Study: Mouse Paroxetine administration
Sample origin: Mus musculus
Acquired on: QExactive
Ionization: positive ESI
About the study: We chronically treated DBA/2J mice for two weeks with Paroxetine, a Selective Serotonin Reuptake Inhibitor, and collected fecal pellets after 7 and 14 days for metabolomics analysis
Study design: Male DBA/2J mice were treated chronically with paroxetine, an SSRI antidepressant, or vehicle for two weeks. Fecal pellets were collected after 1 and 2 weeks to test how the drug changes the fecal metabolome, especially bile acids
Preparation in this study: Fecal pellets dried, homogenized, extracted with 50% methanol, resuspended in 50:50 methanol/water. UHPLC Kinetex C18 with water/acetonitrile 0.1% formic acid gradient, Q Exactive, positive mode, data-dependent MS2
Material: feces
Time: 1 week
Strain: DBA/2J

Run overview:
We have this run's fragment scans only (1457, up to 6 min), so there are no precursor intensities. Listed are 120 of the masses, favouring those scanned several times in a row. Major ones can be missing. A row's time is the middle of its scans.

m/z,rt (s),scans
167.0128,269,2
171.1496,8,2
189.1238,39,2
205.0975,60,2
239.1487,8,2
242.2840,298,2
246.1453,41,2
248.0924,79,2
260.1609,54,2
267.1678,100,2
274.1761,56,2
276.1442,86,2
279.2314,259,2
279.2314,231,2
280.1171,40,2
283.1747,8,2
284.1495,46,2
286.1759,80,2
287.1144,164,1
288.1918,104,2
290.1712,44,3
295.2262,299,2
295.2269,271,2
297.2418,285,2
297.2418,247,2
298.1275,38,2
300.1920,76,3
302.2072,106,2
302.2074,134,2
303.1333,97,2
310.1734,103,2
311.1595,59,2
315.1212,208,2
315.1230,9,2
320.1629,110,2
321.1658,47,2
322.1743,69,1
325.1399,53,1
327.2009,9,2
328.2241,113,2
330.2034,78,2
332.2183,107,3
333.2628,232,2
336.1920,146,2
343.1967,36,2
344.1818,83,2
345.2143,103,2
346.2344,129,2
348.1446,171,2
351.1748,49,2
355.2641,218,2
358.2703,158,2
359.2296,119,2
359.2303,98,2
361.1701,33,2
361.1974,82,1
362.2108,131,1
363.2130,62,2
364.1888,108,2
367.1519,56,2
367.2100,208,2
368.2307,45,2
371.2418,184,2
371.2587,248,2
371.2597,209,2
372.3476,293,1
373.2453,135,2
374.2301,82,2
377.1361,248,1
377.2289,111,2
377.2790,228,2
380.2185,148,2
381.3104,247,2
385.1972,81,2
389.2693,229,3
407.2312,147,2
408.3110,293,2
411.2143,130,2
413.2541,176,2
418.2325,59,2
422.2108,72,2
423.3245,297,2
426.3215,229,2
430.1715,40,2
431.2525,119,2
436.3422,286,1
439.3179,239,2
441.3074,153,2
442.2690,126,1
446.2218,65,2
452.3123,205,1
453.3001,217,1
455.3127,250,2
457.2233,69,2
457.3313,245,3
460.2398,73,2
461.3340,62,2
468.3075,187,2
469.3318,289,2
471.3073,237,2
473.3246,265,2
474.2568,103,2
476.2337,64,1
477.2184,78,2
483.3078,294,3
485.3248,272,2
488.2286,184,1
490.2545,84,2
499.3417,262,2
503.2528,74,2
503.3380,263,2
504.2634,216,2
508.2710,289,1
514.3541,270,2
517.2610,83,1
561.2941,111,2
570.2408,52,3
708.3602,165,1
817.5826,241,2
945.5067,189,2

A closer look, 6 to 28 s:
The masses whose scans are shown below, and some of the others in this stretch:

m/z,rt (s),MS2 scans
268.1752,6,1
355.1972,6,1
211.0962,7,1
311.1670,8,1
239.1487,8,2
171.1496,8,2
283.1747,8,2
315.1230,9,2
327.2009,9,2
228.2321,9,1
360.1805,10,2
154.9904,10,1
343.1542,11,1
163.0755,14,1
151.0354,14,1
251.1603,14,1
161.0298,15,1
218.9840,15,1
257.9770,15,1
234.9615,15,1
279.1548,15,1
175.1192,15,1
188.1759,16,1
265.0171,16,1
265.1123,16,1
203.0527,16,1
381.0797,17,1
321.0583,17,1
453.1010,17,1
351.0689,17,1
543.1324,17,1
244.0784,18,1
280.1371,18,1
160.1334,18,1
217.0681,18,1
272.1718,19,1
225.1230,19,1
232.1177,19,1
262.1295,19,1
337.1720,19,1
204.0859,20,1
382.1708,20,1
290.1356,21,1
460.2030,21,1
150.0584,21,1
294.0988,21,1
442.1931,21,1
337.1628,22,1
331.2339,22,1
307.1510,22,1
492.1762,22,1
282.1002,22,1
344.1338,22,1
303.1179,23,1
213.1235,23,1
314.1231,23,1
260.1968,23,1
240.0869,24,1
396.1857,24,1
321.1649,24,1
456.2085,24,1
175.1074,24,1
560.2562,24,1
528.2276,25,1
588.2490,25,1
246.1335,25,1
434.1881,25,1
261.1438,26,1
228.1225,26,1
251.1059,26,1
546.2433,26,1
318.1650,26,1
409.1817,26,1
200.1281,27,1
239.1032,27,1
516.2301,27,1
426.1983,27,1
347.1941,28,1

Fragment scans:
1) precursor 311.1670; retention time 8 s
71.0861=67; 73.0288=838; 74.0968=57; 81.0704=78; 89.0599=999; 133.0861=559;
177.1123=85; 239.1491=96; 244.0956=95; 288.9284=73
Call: Low-mass fragments fit 89.0599 C4H9O2+, 81.0704 C6H9+, 74.0968 C4H12N+, 73.0288 C3H5O2+, 71.0861 C5H11+. No formula scored well. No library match.

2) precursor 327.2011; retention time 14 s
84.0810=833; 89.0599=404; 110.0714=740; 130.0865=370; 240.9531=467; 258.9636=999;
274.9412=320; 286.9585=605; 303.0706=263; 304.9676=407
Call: Low-mass fragments fit 89.0599 C4H9O2+, 84.0810 C5H10N+. No formula scored well. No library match.

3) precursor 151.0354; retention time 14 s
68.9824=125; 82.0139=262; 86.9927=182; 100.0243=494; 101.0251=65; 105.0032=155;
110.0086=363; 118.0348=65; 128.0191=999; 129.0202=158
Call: Probably not a sample metabolite as such: magnesium adduct ion, MgC5H7N2O2+. (p = 0.79)

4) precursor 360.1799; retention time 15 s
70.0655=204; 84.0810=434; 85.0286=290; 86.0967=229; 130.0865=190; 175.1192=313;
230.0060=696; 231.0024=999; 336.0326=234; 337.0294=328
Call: Ion formula probably C20H26NO5+. A better scan would help confirm this. Much of the strong signal is not assigned to this ion.

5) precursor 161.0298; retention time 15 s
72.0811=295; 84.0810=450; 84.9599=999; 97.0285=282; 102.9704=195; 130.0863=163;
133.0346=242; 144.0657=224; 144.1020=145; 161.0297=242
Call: Neutral losses: CO to 133.0346. No formula scored well. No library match.

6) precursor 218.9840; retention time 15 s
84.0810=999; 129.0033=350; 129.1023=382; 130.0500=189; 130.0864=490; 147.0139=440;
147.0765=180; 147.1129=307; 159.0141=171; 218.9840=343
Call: Ion formula probably C7H4N2NaO3S+. The call may need more than this one scan. Much of the strong signal is not assigned to this ion.

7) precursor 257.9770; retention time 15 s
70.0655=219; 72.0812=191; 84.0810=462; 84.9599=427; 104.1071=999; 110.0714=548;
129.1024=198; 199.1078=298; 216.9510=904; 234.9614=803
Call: Reads as inorganic or metal-containing ion. A better scan would help confirm this. (p = 0.77)

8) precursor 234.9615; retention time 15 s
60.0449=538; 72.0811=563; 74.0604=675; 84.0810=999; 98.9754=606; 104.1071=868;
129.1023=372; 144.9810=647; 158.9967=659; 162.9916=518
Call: No formula scored well. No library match.

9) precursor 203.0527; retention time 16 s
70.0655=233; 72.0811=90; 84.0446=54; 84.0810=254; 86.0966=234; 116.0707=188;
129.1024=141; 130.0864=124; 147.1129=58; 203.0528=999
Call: Low-mass fragments fit 84.0446 C4H6NO+. No formula scored well. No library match.

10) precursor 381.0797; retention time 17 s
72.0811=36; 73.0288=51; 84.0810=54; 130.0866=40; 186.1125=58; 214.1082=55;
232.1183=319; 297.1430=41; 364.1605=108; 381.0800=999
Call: Low-mass fragments fit 84.0810 C5H10N+, 73.0288 C3H5O2+, 72.0811 C4H10N+. No formula scored well. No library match.

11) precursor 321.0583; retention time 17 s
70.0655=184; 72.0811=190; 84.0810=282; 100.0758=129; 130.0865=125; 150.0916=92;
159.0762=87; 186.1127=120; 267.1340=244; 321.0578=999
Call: Low-mass fragments fit 159.0762 C6H11N2O3+, 84.0810 C5H10N+, 72.0811 C4H10N+, 70.0655 C4H8N+. No formula scored well. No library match.

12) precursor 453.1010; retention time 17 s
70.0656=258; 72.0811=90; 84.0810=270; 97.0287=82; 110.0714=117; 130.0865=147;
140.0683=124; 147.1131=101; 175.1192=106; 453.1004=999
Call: Low-mass fragments fit 84.0810 C5H10N+, 72.0811 C4H10N+, 70.0656 C4H8N+. Candidate ion formulas, none certain: C14H22N4O11P+ 0.13. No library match.

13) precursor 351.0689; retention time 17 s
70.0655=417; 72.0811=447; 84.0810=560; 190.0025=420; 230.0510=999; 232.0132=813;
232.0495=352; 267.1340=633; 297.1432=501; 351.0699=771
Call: Low-mass fragments fit 84.0810 C5H10N+, 72.0811 C4H10N+, 70.0655 C4H8N+. No formula scored well. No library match.

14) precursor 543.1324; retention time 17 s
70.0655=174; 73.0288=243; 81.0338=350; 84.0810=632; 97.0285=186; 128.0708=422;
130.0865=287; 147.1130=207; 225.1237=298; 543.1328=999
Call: Low-mass fragments fit 84.0810 C5H10N+, 73.0288 C3H5O2+, 70.0655 C4H8N+. Candidate ion formulas, none certain: C17H28N4O14P+ 0.11. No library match.

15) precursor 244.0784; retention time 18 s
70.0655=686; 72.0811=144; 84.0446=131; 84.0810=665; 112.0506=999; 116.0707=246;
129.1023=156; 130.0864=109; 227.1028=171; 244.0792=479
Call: Ion C8H15NNaO6+, likely [M+Na]+ of C8H15NO6; structure open. (p = 0.87). Likely class: Organooxygen compounds.
Ranked candidates for C8H15NO6 [M+Na]+: N-acetylglucosamine, CC(=O)NC1C(O)OC(CO)C(O)C1O 0.25; CN(C=O)C1C(O)OC(CO)C(O)C1O 0.14; N-Acetyl-D-Mannosamine, CC(=O)NC(C=O)C(O)C(O)C(O)CO 0.09; not listed 0.52

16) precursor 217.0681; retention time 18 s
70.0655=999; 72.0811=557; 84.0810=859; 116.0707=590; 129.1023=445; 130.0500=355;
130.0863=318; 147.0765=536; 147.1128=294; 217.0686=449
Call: Low-mass fragments fit 147.0765 C5H11N2O3+, 70.0655 C4H8N+. No formula scored well. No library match.

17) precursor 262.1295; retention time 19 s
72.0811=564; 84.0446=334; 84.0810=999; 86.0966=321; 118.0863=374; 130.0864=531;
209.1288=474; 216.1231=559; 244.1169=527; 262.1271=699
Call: Neutral losses: CH2O2 to 216.1231, C5H8O4 to 130.0864, C6H8O6 to 86.0966. Ion formula C11H20NO6+; adduct and structure open. (p = 0.95). Likely class: Carboxylic acids and derivatives. A better scan would help confirm this.
Ranked candidates for C11H21NO7 [M+H-H2O]+: CC(C)C(NCC(=O)C(O)C(O)C(O)CO)C(=O)O 0.05; Fructosyl valine, CC(C)C(NC1(CO)OC(CO)C(O)C1O)C(=O)O 0.04; N-(1-Deoxy-1-fructosyl)valine, CC(C)C(NCC1(O)OC(CO)C(O)C1O)C(=O)O 0.04; not listed 0.87

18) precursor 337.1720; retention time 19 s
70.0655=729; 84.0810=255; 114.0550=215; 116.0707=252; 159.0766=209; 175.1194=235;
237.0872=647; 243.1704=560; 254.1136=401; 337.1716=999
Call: Neutral losses: C6H10O5 to 175.1194. Ion formula probably C12H25N4O7+. (p = 0.70).
Ranked candidates for C12H24N4O7 [M+H]+: NC(N)=NCCCC(NCC(=O)C(O)C(O)C(O)CO)C(=O)O 0.07; N2-Fructopyranosylarginine, N=C(N)NCCCC(NCC1(O)OCC(O)C(O)C1O)C(=O)O 0.07; not listed 0.86

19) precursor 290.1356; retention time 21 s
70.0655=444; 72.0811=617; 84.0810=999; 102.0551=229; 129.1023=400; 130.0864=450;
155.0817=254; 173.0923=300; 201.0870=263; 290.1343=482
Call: Low-mass fragments fit 102.0551 C4H8NO2+, 84.0810 C5H10N+, 72.0811 C4H10N+, 70.0655 C4H8N+. Candidate ion formulas, none certain: C11H20N3O6+ 0.66. The first would be C11H19N3O6 as [M+H]+. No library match.

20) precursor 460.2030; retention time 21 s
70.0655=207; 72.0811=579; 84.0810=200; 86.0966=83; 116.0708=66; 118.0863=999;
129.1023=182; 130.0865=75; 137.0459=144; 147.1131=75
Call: Ion formula probably C17H34NO13+. Another ion of the same compound would help confirm this. (p = 0.85)

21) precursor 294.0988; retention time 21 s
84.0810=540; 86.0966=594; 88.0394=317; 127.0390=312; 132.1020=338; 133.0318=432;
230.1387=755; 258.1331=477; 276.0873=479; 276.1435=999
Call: Neutral losses: H2O to 276.0873. Ion formula probably C14H16NO6+. The call may need more than this one scan.

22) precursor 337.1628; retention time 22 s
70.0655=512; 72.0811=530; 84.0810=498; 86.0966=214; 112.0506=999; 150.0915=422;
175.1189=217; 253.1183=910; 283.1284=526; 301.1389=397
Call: Low-mass fragments fit 86.0966 C5H12N+, 84.0810 C5H10N+, 72.0811 C4H10N+, 70.0655 C4H8N+. No formula scored well. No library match.

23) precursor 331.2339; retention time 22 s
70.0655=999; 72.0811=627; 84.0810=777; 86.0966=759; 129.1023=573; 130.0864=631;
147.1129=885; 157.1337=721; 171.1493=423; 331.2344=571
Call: Tentatively alanylisoleucyllysine, CCC(C)C(NC(=O)C(C)N)C(=O)NC(CCCCN)C(=O)O or a related isomer (C15H30N4O4, [M+H]+). (p = 0.51). Likely class: Polypeptides.
Ranked candidates for C15H30N4O4 [M+H]+: alanylisoleucyllysine, CCC(C)C(NC(=O)C(C)N)C(=O)NC(CCCCN)C(=O)O 0.08; alanylleucyllysine, CC(C)CC(NC(=O)C(C)N)C(=O)NC(CCCCN)C(=O)O 0.06; not listed 0.86

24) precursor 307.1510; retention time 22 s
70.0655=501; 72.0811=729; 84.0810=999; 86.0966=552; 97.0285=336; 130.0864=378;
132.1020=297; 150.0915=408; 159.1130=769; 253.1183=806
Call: Neutral losses: 3 H2O to 253.1183. Ion C12H23N2O7+, likely [M+H]+ of C12H22N2O7; structure open. A better scan would help confirm this. (p = 0.78)

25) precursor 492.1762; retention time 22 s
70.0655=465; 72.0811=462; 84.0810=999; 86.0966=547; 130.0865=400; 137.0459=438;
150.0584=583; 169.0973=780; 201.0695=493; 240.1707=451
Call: Low-mass fragments fit 86.0966 C5H12N+, 84.0810 C5H10N+, 72.0811 C4H10N+, 70.0655 C4H8N+. No formula scored well. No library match.

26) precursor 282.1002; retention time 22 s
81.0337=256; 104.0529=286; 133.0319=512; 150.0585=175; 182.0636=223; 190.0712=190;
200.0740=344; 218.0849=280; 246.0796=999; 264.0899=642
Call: Neutral losses: H2O to 264.0899, 2 H2O to 246.0796, CH2O2 + H2O to 218.0849, C5H8O4 to 150.0585. Ion C10H20NO6S+, likely [M+H]+ of C10H19NO6S; structure open. (p = 0.86).
Ranked candidates for C10H19NO6S [M+H]+: CSCCC(NCC(=O)C(O)C(O)CO)C(=O)O 0.12; not listed 0.88

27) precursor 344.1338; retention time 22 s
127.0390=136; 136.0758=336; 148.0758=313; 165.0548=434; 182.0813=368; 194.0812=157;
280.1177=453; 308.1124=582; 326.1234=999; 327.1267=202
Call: Neutral losses: H2O to 326.1234, 2 H2O to 308.1124, CH2O2 + H2O to 280.1177, C6H10O5 to 182.0813. Ion C15H22NO8+, likely [M+H]+ of C15H21NO8; structure open. (p = 0.96). Likely class: Carboxylic acids and derivatives.
Ranked candidates for C15H21NO8 [M+H]+: N-(1-deoxy-fructopyranos-1-yl)-tyrosine betaine, O=C(O)C(Cc1ccc(O)cc1)NCC1(O)OCC(O)C(O)C1O 0.18; N-Fructosyl tyrosine, O=C(O)C(Cc1ccc(O)cc1)NCC1(O)OC(CO)C(O)C1O 0.17; O=C(O)C(Cc1ccc(O)cc1)NCC(=O)C(O)C(O)C(O)CO 0.03; not listed 0.62

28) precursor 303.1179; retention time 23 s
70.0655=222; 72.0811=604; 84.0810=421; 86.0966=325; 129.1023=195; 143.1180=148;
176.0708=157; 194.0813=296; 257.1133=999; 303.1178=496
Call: Neutral losses: CH2O2 to 257.1133. Ion C12H19N2O7+, likely [M+H]+ of C12H18N2O7; structure open. (p = 0.85) Likely class: Carboxylic acids and derivatives.

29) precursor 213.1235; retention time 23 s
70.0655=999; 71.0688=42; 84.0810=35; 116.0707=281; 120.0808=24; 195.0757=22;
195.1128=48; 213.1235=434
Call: Likely Pro-Pro, O=C(O)C1CCCN1C(=O)C1CCCN1 or a close isomer (C10H16N2O3, [M+H]+). (p = 0.73) Likely class: Carboxylic acids and derivatives.

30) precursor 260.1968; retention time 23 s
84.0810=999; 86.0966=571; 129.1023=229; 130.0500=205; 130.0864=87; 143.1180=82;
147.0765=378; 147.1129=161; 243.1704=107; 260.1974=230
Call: Neutral losses: NH3 to 243.1704. Ion C12H26N3O3+, likely [M+H]+ of C12H25N3O3; structure open. (p = 0.99). Likely class: Carboxylic acids and derivatives.
Ranked candidates for C12H25N3O3 [M+H]+: Lysyl-Isoleucine, CCC(C)C(NC(=O)C(N)CCCCN)C(=O)O 0.09; isoleucyl-lysine, CCC(C)C(N)C(=O)NC(CCCCN)C(=O)O 0.05; H-Lys-Leu-OH, CC(C)CC(NC(=O)C(N)CCCCN)C(=O)O 0.05; 6-amino-2-(2-aminohexanoylamino)hexanoic acid, CCCCC(N)C(=O)NC(CCCCN)C(=O)O 0.03; not listed 0.78

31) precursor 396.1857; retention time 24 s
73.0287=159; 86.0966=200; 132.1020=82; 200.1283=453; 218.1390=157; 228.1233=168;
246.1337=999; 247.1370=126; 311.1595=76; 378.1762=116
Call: Neutral losses: H2O to 378.1762. Ion C16H30NO10+, likely [M+H]+ of C16H29NO10; structure open. (p = 0.76)

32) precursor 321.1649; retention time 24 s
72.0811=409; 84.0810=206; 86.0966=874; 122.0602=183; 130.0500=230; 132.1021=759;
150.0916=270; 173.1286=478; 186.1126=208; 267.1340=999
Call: Neutral losses: 3 H2O to 267.1340. Ion C13H25N2O7+, likely [M+H]+ of C13H24N2O7; structure open. A better scan would help confirm this. (p = 0.82)

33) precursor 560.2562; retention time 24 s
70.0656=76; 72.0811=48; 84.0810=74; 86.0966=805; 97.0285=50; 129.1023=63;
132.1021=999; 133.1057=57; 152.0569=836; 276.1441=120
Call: Low-mass fragments fit 86.0966 C5H12N+, 84.0810 C5H10N+, 70.0656 C4H8N+. No formula scored well. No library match.

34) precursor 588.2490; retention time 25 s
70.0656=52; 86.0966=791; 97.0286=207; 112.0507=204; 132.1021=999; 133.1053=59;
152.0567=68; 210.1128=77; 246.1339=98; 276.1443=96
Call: Low-mass fragments fit 86.0966 C5H12N+, 70.0656 C4H8N+. No formula scored well. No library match.

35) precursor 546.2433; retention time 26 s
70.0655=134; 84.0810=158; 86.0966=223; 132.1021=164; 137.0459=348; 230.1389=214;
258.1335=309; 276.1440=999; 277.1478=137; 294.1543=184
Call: Low-mass fragments fit 86.0966 C5H12N+, 84.0810 C5H10N+, 70.0655 C4H8N+. No formula scored well. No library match.

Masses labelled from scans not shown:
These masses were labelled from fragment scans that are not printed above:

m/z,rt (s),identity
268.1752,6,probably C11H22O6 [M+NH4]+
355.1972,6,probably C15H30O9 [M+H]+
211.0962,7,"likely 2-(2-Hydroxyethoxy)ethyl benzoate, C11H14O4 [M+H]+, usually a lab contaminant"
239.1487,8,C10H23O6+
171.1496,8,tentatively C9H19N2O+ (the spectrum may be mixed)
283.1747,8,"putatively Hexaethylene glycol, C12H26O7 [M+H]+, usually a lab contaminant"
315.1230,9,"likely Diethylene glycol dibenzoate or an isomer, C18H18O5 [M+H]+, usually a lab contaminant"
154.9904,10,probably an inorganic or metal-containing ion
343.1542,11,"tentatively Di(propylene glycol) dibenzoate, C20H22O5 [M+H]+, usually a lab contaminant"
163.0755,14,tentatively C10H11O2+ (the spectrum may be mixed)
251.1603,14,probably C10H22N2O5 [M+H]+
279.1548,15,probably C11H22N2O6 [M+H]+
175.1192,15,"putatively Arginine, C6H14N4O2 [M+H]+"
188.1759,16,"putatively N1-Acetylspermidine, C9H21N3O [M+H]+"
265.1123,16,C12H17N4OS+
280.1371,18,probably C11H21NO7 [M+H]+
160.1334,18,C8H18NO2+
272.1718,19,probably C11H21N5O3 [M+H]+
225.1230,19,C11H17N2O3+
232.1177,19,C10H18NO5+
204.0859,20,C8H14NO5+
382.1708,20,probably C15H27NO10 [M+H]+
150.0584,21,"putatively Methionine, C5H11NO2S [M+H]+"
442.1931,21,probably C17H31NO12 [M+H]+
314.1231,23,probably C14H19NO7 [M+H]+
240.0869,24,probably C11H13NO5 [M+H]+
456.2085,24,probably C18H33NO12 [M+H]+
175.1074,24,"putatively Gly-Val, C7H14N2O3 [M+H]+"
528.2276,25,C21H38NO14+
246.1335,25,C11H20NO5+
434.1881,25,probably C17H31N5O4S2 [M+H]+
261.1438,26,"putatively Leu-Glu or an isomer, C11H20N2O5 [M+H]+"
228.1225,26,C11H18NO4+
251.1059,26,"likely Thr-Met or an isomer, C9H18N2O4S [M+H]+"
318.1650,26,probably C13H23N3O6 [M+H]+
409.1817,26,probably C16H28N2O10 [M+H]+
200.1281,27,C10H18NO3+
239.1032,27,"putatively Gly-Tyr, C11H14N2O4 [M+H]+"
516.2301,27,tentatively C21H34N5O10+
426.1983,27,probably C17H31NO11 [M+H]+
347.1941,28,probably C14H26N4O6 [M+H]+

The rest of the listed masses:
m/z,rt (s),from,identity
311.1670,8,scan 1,unknown
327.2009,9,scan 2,unknown
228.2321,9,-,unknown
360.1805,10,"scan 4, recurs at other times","tentatively C20H26NO5+ (the spectrum may be mixed) (perhaps background, or a peak's tail)"
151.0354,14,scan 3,probably a magnesium adduct ion
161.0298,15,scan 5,unknown
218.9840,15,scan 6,tentatively C7H4N2NaO3S+ (the spectrum may be mixed)
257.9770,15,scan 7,probably an inorganic or metal-containing ion
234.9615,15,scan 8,unknown
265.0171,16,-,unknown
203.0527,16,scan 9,unknown
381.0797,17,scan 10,unknown
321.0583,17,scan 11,unknown
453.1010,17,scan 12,unknown
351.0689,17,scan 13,unknown
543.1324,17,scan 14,unknown
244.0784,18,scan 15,probably C8H15NO6 [M+Na]+
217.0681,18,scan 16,unknown
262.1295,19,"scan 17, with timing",probably [M+H-NH3]+ of the molecule that gives 279.1548 (C11H22N2O6)
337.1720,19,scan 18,tentatively C12H25N4O7+
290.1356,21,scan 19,unknown
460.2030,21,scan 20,tentatively C17H34NO13+
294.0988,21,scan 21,tentatively C14H16NO6+
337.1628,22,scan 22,unknown
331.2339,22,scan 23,"tentatively alanylisoleucyllysine or an isomer, C15H30N4O4 [M+H]+"
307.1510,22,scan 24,probably C12H22N2O7 [M+H]+
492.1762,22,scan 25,unknown
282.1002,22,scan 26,probably C10H19NO6S [M+H]+
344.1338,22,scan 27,probably C15H21NO8 [M+H]+
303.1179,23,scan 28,probably C12H18N2O7 [M+H]+
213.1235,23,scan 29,"likely Pro-Pro or an isomer, C10H16N2O3 [M+H]+"
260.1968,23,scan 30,probably C12H25N3O3 [M+H]+
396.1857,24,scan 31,probably C16H29NO10 [M+H]+
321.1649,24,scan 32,probably C13H24N2O7 [M+H]+
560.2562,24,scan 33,unknown
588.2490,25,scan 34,unknown
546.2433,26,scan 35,unknown

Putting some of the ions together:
- At 15 s, 2 masses probably come from one molecule, C11H22N2O6: 279.1548 [M+H]+ and 262.1295 [M+H-NH3]+.